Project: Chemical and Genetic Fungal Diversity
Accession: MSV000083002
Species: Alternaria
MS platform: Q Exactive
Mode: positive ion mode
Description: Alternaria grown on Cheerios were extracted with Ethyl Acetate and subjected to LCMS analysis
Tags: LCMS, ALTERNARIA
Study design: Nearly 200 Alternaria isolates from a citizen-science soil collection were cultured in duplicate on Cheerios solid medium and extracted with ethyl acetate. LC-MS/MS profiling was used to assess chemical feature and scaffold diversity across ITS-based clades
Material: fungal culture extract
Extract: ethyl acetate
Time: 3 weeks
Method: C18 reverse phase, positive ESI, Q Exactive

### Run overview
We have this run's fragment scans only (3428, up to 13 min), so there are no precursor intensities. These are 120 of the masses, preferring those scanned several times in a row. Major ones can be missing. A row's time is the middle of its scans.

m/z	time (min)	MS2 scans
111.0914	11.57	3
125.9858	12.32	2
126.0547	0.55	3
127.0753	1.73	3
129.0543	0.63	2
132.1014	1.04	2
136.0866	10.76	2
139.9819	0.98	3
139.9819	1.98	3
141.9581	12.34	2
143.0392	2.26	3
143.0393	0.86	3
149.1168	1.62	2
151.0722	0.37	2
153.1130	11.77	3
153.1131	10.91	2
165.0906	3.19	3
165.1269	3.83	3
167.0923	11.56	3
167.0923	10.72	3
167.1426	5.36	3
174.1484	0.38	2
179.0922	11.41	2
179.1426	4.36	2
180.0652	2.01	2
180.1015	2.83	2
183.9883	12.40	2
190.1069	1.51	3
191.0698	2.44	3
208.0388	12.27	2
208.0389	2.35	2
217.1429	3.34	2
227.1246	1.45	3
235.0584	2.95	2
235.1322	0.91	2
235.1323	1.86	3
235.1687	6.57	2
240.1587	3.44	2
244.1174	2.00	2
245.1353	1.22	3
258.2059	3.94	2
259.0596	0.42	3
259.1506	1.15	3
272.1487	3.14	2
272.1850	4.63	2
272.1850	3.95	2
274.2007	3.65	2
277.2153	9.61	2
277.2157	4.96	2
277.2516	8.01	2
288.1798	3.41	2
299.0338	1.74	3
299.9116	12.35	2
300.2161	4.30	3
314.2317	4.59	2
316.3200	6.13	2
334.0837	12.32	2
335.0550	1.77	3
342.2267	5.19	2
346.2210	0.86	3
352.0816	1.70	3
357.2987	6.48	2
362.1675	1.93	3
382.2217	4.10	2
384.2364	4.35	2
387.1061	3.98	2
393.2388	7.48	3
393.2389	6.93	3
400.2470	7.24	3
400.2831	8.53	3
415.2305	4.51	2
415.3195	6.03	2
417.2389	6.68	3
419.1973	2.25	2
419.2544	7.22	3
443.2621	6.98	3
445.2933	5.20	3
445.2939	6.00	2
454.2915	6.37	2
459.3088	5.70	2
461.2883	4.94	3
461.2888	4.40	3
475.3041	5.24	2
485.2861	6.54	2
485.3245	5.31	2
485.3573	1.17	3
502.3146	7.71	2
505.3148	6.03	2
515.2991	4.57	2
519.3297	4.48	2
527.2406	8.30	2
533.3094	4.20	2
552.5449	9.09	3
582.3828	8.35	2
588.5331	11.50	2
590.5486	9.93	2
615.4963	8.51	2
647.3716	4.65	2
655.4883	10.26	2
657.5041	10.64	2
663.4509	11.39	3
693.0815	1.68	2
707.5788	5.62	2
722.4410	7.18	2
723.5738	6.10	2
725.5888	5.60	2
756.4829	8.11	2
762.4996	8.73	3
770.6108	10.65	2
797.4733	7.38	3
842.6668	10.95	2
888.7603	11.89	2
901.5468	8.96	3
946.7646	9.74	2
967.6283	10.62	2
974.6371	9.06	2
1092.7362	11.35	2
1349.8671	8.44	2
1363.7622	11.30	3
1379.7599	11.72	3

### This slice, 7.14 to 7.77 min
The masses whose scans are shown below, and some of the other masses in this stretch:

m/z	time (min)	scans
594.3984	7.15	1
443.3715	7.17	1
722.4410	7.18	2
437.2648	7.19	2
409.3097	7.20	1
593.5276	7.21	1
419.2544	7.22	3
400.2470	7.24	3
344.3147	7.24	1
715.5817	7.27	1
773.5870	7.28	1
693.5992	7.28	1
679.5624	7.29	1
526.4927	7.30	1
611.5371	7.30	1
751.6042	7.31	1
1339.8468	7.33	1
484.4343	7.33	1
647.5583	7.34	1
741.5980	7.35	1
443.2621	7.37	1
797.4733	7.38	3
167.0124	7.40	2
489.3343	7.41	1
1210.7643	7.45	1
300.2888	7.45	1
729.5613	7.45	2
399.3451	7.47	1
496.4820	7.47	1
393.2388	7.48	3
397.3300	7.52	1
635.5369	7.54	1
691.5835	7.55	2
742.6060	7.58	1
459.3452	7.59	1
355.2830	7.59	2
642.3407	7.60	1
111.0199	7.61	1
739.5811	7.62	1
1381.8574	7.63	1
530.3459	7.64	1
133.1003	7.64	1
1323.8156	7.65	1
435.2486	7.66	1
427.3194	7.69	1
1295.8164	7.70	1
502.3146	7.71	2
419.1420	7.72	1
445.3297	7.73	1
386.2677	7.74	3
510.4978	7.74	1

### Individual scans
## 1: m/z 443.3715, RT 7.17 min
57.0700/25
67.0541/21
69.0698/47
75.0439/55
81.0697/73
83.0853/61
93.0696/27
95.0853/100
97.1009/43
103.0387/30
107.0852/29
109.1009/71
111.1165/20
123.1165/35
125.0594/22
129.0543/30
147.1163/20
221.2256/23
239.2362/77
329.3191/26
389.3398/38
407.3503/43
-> Tentative composition C26H51O5+.
Assigned peaks: 57.0700 = C4H9+; 67.0541 = C5H7+; 69.0698 = C5H9+; 75.0439 = C3H7O2+; 81.0697 = C6H9+; 83.0853 = C6H11+; 93.0696 = C7H9+; 95.0853 = C7H11+; 97.1009 = C7H13+; 103.0387 = C4H7O3+; 107.0852 = C8H11+; 109.1009 = C8H13+; 111.1165 = C8H15+; 125.0594 = C7H9O2+; 129.0543 = C6H9O3+; 147.1163 = C11H15+; 221.2256 = C16H29+; 239.2362 = C16H31O+; 329.3191 = C24H41+; 389.3398 = C26H45O2+ (3 H2O lost); 407.3503 = C26H47O3+ (2 H2O lost)

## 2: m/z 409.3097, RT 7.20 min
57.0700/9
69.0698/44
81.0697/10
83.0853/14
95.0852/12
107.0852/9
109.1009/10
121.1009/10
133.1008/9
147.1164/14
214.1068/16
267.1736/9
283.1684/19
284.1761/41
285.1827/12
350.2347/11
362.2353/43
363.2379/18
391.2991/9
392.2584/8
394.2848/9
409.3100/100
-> Composition C28H41O2+; not identified further.
Assigned peaks: 57.0700 = C4H9+; 69.0698 = C5H9+; 81.0697 = C6H9+; 83.0853 = C6H11+; 95.0852 = C7H11+; 107.0852 = C8H11+; 109.1009 = C8H13+; 133.1008 = C10H13+; 147.1164 = C11H15+; 267.1736 = C19H23O+; 283.1684 = C19H23O2+; 284.1761 = C19H24O2+•; 391.2991 = C28H39O+ (H2O lost); 394.2848 = C27H38O2+•; 409.3100 = precursor

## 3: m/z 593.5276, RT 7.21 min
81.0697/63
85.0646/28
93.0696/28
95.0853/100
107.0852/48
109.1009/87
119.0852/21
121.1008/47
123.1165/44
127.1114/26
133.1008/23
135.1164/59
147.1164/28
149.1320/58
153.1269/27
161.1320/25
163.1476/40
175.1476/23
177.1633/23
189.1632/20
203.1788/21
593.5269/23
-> Tentative composition C41H69O2+.
Assigned peaks: 81.0697 = C6H9+; 85.0646 = C5H9O+; 93.0696 = C7H9+; 95.0853 = C7H11+; 107.0852 = C8H11+; 109.1009 = C8H13+; 119.0852 = C9H11+; 127.1114 = C8H15O+; 133.1008 = C10H13+; 135.1164 = C10H15+; 147.1164 = C11H15+; 149.1320 = C11H17+; 153.1269 = C10H17O+; 161.1320 = C12H17+; 163.1476 = C12H19+; 175.1476 = C13H19+; 177.1633 = C13H21+; 189.1632 = C14H21+; 203.1788 = C15H23+; 593.5269 = precursor

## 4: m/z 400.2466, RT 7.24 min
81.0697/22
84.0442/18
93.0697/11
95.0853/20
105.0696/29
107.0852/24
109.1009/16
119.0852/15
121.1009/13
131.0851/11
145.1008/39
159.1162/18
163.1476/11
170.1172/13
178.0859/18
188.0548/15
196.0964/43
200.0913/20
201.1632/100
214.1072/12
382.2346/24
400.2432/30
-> [M+H]+ of C24H33NO4. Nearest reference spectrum Altersetin, CC=CC=CC1C=CC2CC(C)CCC2C1(C)C(O)=C1C(=O)C(C(C)O)N=C1O; the fit is partial, so an isomer is as likely. The isomer CC=CC=CC1C=CC2CC(C)CCC2C1(C)C(=O)c1c(O)[nH]c(C(C)O)c1O fits about as well.
Assigned peaks: 81.0697 = C6H9+; 84.0442 = C4H6NO+; 93.0697 = C7H9+; 95.0853 = C7H11+; 105.0696 = C8H9+; 107.0852 = C8H11+; 109.1009 = C8H13+; 119.0852 = C9H11+; 131.0851 = C10H11+; 145.1008 = C11H13+; 159.1162 = C12H15+; 163.1476 = C12H19+; 178.0859 = C10H12NO2+; 196.0964 = C10H14NO3+; 201.1632 = C15H21+; 400.2432 = precursor

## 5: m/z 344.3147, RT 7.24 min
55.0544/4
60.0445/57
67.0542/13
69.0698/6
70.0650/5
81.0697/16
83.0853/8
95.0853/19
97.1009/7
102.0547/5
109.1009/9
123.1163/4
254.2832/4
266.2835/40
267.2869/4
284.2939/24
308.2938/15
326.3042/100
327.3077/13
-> [M+H]+ of Cer 20:0;O2, C20H41NO3.
Assigned peaks: 60.0445 = C2H6NO+; 67.0542 = C5H7+; 69.0698 = C5H9+; 70.0650 = C4H8N+; 81.0697 = C6H9+; 83.0853 = C6H11+; 95.0853 = C7H11+; 97.1009 = C7H13+; 102.0547 = C4H8NO2+; 109.1009 = C8H13+; 254.2832 = C17H36N+ (C3H6O3 lost); 266.2835 = C18H36N+ (C2H6O3 lost); 284.2939 = C18H38NO+ (C2H4O2 lost); 308.2938 = C20H38NO+ (2 H2O lost); 326.3042 = C20H40NO2+ (H2O lost)

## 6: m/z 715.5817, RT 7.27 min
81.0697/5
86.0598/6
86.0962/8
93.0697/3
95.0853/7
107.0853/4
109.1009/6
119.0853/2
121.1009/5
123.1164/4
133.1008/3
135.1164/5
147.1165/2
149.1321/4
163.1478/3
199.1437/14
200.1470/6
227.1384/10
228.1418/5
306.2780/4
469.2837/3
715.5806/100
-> Tentative composition C40H79N2O8+. Another ion of the same compound would help confirm this.
Assigned peaks: 81.0697 = C6H9+; 86.0598 = C4H8NO+; 86.0962 = C5H12N+; 93.0697 = C7H9+; 95.0853 = C7H11+; 107.0853 = C8H11+; 109.1009 = C8H13+; 119.0853 = C9H11+; 133.1008 = C10H13+; 135.1164 = C10H15+; 147.1165 = C11H15+; 149.1321 = C11H17+; 163.1478 = C12H19+; 199.1437 = C10H19N2O2+; 227.1384 = C11H19N2O3+; 306.2780 = C20H36NO+; 715.5806 = precursor

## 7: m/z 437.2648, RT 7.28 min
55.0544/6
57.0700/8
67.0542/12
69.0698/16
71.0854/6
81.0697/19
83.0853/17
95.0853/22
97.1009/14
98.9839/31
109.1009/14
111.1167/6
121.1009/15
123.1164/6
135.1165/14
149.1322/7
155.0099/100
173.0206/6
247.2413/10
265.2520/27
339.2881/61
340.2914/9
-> C21H41O7P, seen as [M+H]+: LPA 18:1.
Assigned peaks: 81.0697 = C6H9+; 83.0853 = C6H11+; 95.0853 = C7H11+; 97.1009 = C7H13+; 98.9839 = H4O4P+; 109.1009 = C8H13+; 111.1167 = C8H15+; 135.1165 = C10H15+; 149.1322 = C11H17+; 155.0099 = C3H8O5P+; 173.0206 = C3H10O6P+; 247.2413 = C18H31+; 265.2520 = C18H33O+; 339.2881 = C21H39O3+ (H3PO4 lost)

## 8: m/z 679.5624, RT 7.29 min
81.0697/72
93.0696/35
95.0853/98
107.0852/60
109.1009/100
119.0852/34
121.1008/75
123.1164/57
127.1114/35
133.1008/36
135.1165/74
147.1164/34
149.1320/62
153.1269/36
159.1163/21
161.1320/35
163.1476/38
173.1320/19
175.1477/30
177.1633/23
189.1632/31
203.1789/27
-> C45H75O4+; most likely C45H76O5 as [M+H-H2O]+. No structure assigned.
Assigned peaks: 81.0697 = C6H9+; 93.0696 = C7H9+; 95.0853 = C7H11+; 107.0852 = C8H11+; 109.1009 = C8H13+; 119.0852 = C9H11+; 127.1114 = C8H15O+; 133.1008 = C10H13+; 135.1165 = C10H15+; 147.1164 = C11H15+; 149.1320 = C11H17+; 153.1269 = C10H17O+; 159.1163 = C12H15+; 161.1320 = C12H17+; 163.1476 = C12H19+; 173.1320 = C13H17+; 175.1477 = C13H19+; 177.1633 = C13H21+; 189.1632 = C14H21+; 203.1789 = C15H23+

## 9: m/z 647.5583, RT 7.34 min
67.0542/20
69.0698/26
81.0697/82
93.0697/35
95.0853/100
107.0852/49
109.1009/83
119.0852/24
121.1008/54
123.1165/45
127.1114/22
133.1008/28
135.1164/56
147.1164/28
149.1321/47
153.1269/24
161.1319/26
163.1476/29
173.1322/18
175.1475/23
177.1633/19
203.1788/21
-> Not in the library, but it fragments like DG 36:2 offset by +26.0157 = +C2H2. 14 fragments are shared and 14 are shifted. So [M+H]+ of C41H74O5. The formula is firmer than the structure.
Assigned peaks: 67.0542 = C5H7+; 69.0698 = C5H9+; 81.0697 = C6H9+; 93.0697 = C7H9+; 95.0853 = C7H11+; 107.0852 = C8H11+; 109.1009 = C8H13+; 119.0852 = C9H11+; 133.1008 = C10H13+; 135.1164 = C10H15+; 147.1164 = C11H15+; 149.1321 = C11H17+; 153.1269 = C10H17O+; 161.1319 = C12H17+; 163.1476 = C12H19+; 173.1322 = C13H17+; 175.1475 = C13H19+; 177.1633 = C13H21+; 203.1788 = C15H23+

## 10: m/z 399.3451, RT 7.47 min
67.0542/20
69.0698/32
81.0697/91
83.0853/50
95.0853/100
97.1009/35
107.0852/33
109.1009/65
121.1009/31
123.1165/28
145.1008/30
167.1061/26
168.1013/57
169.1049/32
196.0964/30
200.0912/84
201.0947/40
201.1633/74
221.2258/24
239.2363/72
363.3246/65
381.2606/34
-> C24H47O4+; most likely C24H46O4 as [M+H]+. No structure assigned.
Assigned peaks: 67.0542 = C5H7+; 69.0698 = C5H9+; 81.0697 = C6H9+; 83.0853 = C6H11+; 95.0853 = C7H11+; 97.1009 = C7H13+; 107.0852 = C8H11+; 109.1009 = C8H13+; 145.1008 = C11H13+; 167.1061 = C10H15O2+; 201.1633 = C15H21+; 221.2258 = C16H29+; 239.2363 = C16H31O+; 363.3246 = C24H43O2+ (2 H2O lost)

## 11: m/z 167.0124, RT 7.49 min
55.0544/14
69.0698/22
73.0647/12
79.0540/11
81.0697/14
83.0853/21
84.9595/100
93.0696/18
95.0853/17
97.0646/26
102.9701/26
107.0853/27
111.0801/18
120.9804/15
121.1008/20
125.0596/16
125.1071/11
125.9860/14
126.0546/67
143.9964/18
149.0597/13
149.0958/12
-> Reads as inorganic or metal-containing ion. A better scan would help confirm this.

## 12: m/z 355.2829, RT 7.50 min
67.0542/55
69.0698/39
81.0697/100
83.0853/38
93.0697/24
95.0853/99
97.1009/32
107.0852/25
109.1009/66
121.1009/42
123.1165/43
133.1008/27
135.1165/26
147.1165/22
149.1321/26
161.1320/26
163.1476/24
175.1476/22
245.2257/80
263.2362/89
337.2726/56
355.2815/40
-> C21H39O4+; most likely C21H38O4 as [M+H]+. No structure assigned.
Assigned peaks: 67.0542 = C5H7+; 69.0698 = C5H9+; 81.0697 = C6H9+; 83.0853 = C6H11+; 93.0697 = C7H9+; 95.0853 = C7H11+; 97.1009 = C7H13+; 107.0852 = C8H11+; 109.1009 = C8H13+; 133.1008 = C10H13+; 135.1165 = C10H15+; 147.1165 = C11H15+; 149.1321 = C11H17+; 161.1320 = C12H17+; 163.1476 = C12H19+; 175.1476 = C13H19+; 245.2257 = C18H29+; 263.2362 = C18H31O+ (C3H8O3 lost); 337.2726 = C21H37O3+ (H2O lost); 355.2815 = precursor

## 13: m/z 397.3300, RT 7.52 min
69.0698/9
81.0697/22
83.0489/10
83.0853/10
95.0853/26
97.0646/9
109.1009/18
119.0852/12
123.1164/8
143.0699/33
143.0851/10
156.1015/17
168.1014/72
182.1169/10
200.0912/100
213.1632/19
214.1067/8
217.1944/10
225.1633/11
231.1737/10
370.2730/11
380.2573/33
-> Composition C24H45O4+; not identified further. A better scan would help confirm this. Some main peaks are unassigned, so the spectrum may be mixed.

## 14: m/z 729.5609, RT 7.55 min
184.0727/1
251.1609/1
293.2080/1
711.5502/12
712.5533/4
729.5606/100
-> Mass differences fit H2O to 711.5502. Ranked ion formulas (unconfirmed): C43H78NaO7+ 0.33. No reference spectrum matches.

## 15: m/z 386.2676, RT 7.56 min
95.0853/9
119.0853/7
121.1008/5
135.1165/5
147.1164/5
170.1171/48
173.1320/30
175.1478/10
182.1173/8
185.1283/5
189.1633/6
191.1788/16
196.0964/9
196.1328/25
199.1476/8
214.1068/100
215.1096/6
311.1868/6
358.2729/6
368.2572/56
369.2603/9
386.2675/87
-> C24H36NO3+; most likely C24H35NO3 as [M+H]+. No structure assigned.
Assigned peaks: 95.0853 = C7H11+; 119.0853 = C9H11+; 135.1165 = C10H15+; 147.1164 = C11H15+; 170.1171 = C9H16NO2+; 173.1320 = C13H17+; 175.1478 = C13H19+; 182.1173 = C10H16NO2+; 189.1633 = C14H21+; 191.1788 = C14H23+; 196.0964 = C10H14NO3+; 196.1328 = C11H18NO2+; 199.1476 = C15H19+; 358.2729 = C23H36NO2+ (CO lost); 368.2572 = C24H34NO2+ (H2O lost); 386.2675 = precursor

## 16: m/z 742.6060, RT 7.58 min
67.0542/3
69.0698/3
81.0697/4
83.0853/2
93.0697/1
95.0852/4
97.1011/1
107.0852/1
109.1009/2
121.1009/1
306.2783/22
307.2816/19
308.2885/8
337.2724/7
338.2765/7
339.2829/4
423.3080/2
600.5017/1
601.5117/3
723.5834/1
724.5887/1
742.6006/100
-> By mass alone: 109.1009 C8H13+, 97.1011 C7H13+, 95.0852 C7H11+, 93.0697 C7H9+, 83.0853 C6H11+, 81.0697 C6H9+, 69.0698 C5H9+, 67.0542 C5H7+. No formula scored well. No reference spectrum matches.

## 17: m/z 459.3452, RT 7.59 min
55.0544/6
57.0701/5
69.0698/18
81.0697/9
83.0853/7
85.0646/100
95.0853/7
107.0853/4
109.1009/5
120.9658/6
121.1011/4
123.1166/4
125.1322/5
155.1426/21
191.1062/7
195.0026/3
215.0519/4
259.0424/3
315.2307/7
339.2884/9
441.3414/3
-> C29H47O4+; most likely C29H46O4 as [M+H]+. No structure assigned.
Assigned peaks: 55.0544 = C4H7+; 57.0701 = C4H9+; 69.0698 = C5H9+; 81.0697 = C6H9+; 83.0853 = C6H11+; 85.0646 = C5H9O+; 95.0853 = C7H11+; 109.1009 = C8H13+; 125.1322 = C9H17+; 155.1426 = C10H19O+; 191.1062 = C12H15O2+; 315.2307 = C21H31O2+; 339.2884 = C21H39O3+

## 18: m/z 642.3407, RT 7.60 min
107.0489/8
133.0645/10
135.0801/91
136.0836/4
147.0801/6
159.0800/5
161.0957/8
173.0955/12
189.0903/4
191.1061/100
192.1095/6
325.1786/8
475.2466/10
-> Likely CC(C)(c1ccc(OCC(O)COc2ccc(C(C)(C)c3ccc(OCC4CO4)cc3)cc2)cc1)c1ccc(OCC2CO2)cc1 (C39H44O7, [M+NH4]+).
Ranked candidates for C39H44O7 [M+NH4]+: CC(C)(c1ccc(OCC(O)COc2ccc(C(C)(C)c3ccc(OCC4CO4)cc3)cc2)cc1)c1ccc(OCC2CO2)cc1 0.70; other 0.30
Assigned peaks: 107.0489 = C7H7O+; 133.0645 = C9H9O+; 135.0801 = C9H11O+; 147.0801 = C10H11O+; 159.0800 = C11H11O+; 161.0957 = C11H13O+; 173.0955 = C12H13O+; 191.1061 = C12H15O2+; 325.1786 = C21H25O3+; 475.2466 = C30H35O5+

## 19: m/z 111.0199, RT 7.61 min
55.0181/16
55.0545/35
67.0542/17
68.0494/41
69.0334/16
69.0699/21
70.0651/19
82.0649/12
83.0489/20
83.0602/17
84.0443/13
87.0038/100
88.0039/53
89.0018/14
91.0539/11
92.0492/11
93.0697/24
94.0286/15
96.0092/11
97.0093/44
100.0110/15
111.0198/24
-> By mass alone: 55.0181 C3H3O+. No formula scored well. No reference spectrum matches.

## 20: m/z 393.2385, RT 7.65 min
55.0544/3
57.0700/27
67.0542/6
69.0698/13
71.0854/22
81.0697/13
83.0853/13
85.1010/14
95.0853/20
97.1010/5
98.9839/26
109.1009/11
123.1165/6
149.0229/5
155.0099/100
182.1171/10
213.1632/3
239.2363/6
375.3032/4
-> Composition C19H38O6P+; not identified further.
Assigned peaks: 57.0700 = C4H9+; 67.0542 = C5H7+; 69.0698 = C5H9+; 71.0854 = C5H11+; 81.0697 = C6H9+; 83.0853 = C6H11+; 85.1010 = C6H13+; 95.0853 = C7H11+; 97.1010 = C7H13+; 98.9839 = H4O4P+; 109.1009 = C8H13+; 149.0229 = C8H5O3+; 155.0099 = C3H8O5P+; 239.2363 = C16H31O+

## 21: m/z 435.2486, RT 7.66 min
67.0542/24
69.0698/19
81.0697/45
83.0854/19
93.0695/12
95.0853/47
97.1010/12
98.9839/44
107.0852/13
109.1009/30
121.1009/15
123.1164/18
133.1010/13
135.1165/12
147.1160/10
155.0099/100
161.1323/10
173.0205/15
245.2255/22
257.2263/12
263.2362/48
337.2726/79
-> A weak lead: LPA 18:2, C21H39O7P, [M+H]+.
Assigned peaks: 67.0542 = C5H7+; 69.0698 = C5H9+; 81.0697 = C6H9+; 83.0854 = C6H11+; 93.0695 = C7H9+; 95.0853 = C7H11+; 97.1010 = C7H13+; 98.9839 = H4O4P+; 107.0852 = C8H11+; 109.1009 = C8H13+; 133.1010 = C10H13+; 135.1165 = C10H15+; 147.1160 = C11H15+; 155.0099 = C3H8O5P+; 161.1323 = C12H17+; 173.0205 = C3H10O6P+; 245.2255 = C18H29+; 257.2263 = C19H29+; 263.2362 = C18H31O+; 337.2726 = C21H37O3+ (H3PO4 lost)

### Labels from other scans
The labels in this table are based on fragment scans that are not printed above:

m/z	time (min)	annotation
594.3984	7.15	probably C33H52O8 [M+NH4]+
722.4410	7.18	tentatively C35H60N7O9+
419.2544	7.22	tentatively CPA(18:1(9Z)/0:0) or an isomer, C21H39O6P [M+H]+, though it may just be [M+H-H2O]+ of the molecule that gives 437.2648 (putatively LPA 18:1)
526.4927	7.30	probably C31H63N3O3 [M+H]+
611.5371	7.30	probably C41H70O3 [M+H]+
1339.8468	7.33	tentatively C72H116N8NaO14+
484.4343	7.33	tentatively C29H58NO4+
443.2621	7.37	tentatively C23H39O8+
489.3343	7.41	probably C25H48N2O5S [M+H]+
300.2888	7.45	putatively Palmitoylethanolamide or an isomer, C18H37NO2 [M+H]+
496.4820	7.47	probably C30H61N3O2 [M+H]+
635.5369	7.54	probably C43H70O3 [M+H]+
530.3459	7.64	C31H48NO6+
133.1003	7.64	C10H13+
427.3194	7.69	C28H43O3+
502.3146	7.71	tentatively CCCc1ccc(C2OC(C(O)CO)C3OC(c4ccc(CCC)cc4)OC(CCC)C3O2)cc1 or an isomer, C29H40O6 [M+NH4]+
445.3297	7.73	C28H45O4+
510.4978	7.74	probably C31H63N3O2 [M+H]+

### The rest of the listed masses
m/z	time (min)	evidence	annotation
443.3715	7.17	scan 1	tentatively C26H51O5+
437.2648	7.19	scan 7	putatively LPA 18:1, C21H41O7P [M+H]+
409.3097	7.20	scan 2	C28H41O2+
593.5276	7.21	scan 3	tentatively C41H69O2+
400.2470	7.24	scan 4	tentatively Altersetin or an isomer, C24H33NO4 [M+H]+
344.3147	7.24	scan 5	Cer 20:0;O2, C20H41NO3 [M+H]+
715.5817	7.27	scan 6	tentatively C40H79N2O8+
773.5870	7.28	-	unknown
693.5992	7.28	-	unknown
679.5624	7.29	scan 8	probably C45H76O5 [M+H-H2O]+
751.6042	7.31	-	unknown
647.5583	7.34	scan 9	probably C41H74O5 [M+H]+
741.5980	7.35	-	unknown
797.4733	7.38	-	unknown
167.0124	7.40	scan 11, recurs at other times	probably an inorganic or metal-containing ion (perhaps background, or a peak's tail)
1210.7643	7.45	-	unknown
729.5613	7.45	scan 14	unknown
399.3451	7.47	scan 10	probably C24H46O4 [M+H]+
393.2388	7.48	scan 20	C19H38O6P+
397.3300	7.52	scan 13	probably C24H45O4+ (the spectrum may be mixed)
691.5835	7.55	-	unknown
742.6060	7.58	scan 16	unknown
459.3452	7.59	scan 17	probably C29H46O4 [M+H]+
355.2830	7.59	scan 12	probably C21H38O4 [M+H]+
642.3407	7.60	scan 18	likely CC(C)(c1ccc(OCC(O)COc2ccc(C(C)(C)c3ccc(OCC4CO4)cc3)cc2)cc1)c1ccc(OCC2CO2)cc1, C39H44O7 [M+NH4]+, usually a lab contaminant
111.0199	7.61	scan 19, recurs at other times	unknown (perhaps background, or a peak's tail)
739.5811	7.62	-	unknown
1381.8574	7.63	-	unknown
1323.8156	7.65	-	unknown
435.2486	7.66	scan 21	tentatively LPA 18:2, C21H39O7P [M+H]+
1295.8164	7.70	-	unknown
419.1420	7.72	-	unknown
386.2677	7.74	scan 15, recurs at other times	probably C24H35NO3 [M+H]+ (perhaps background, or a peak's tail)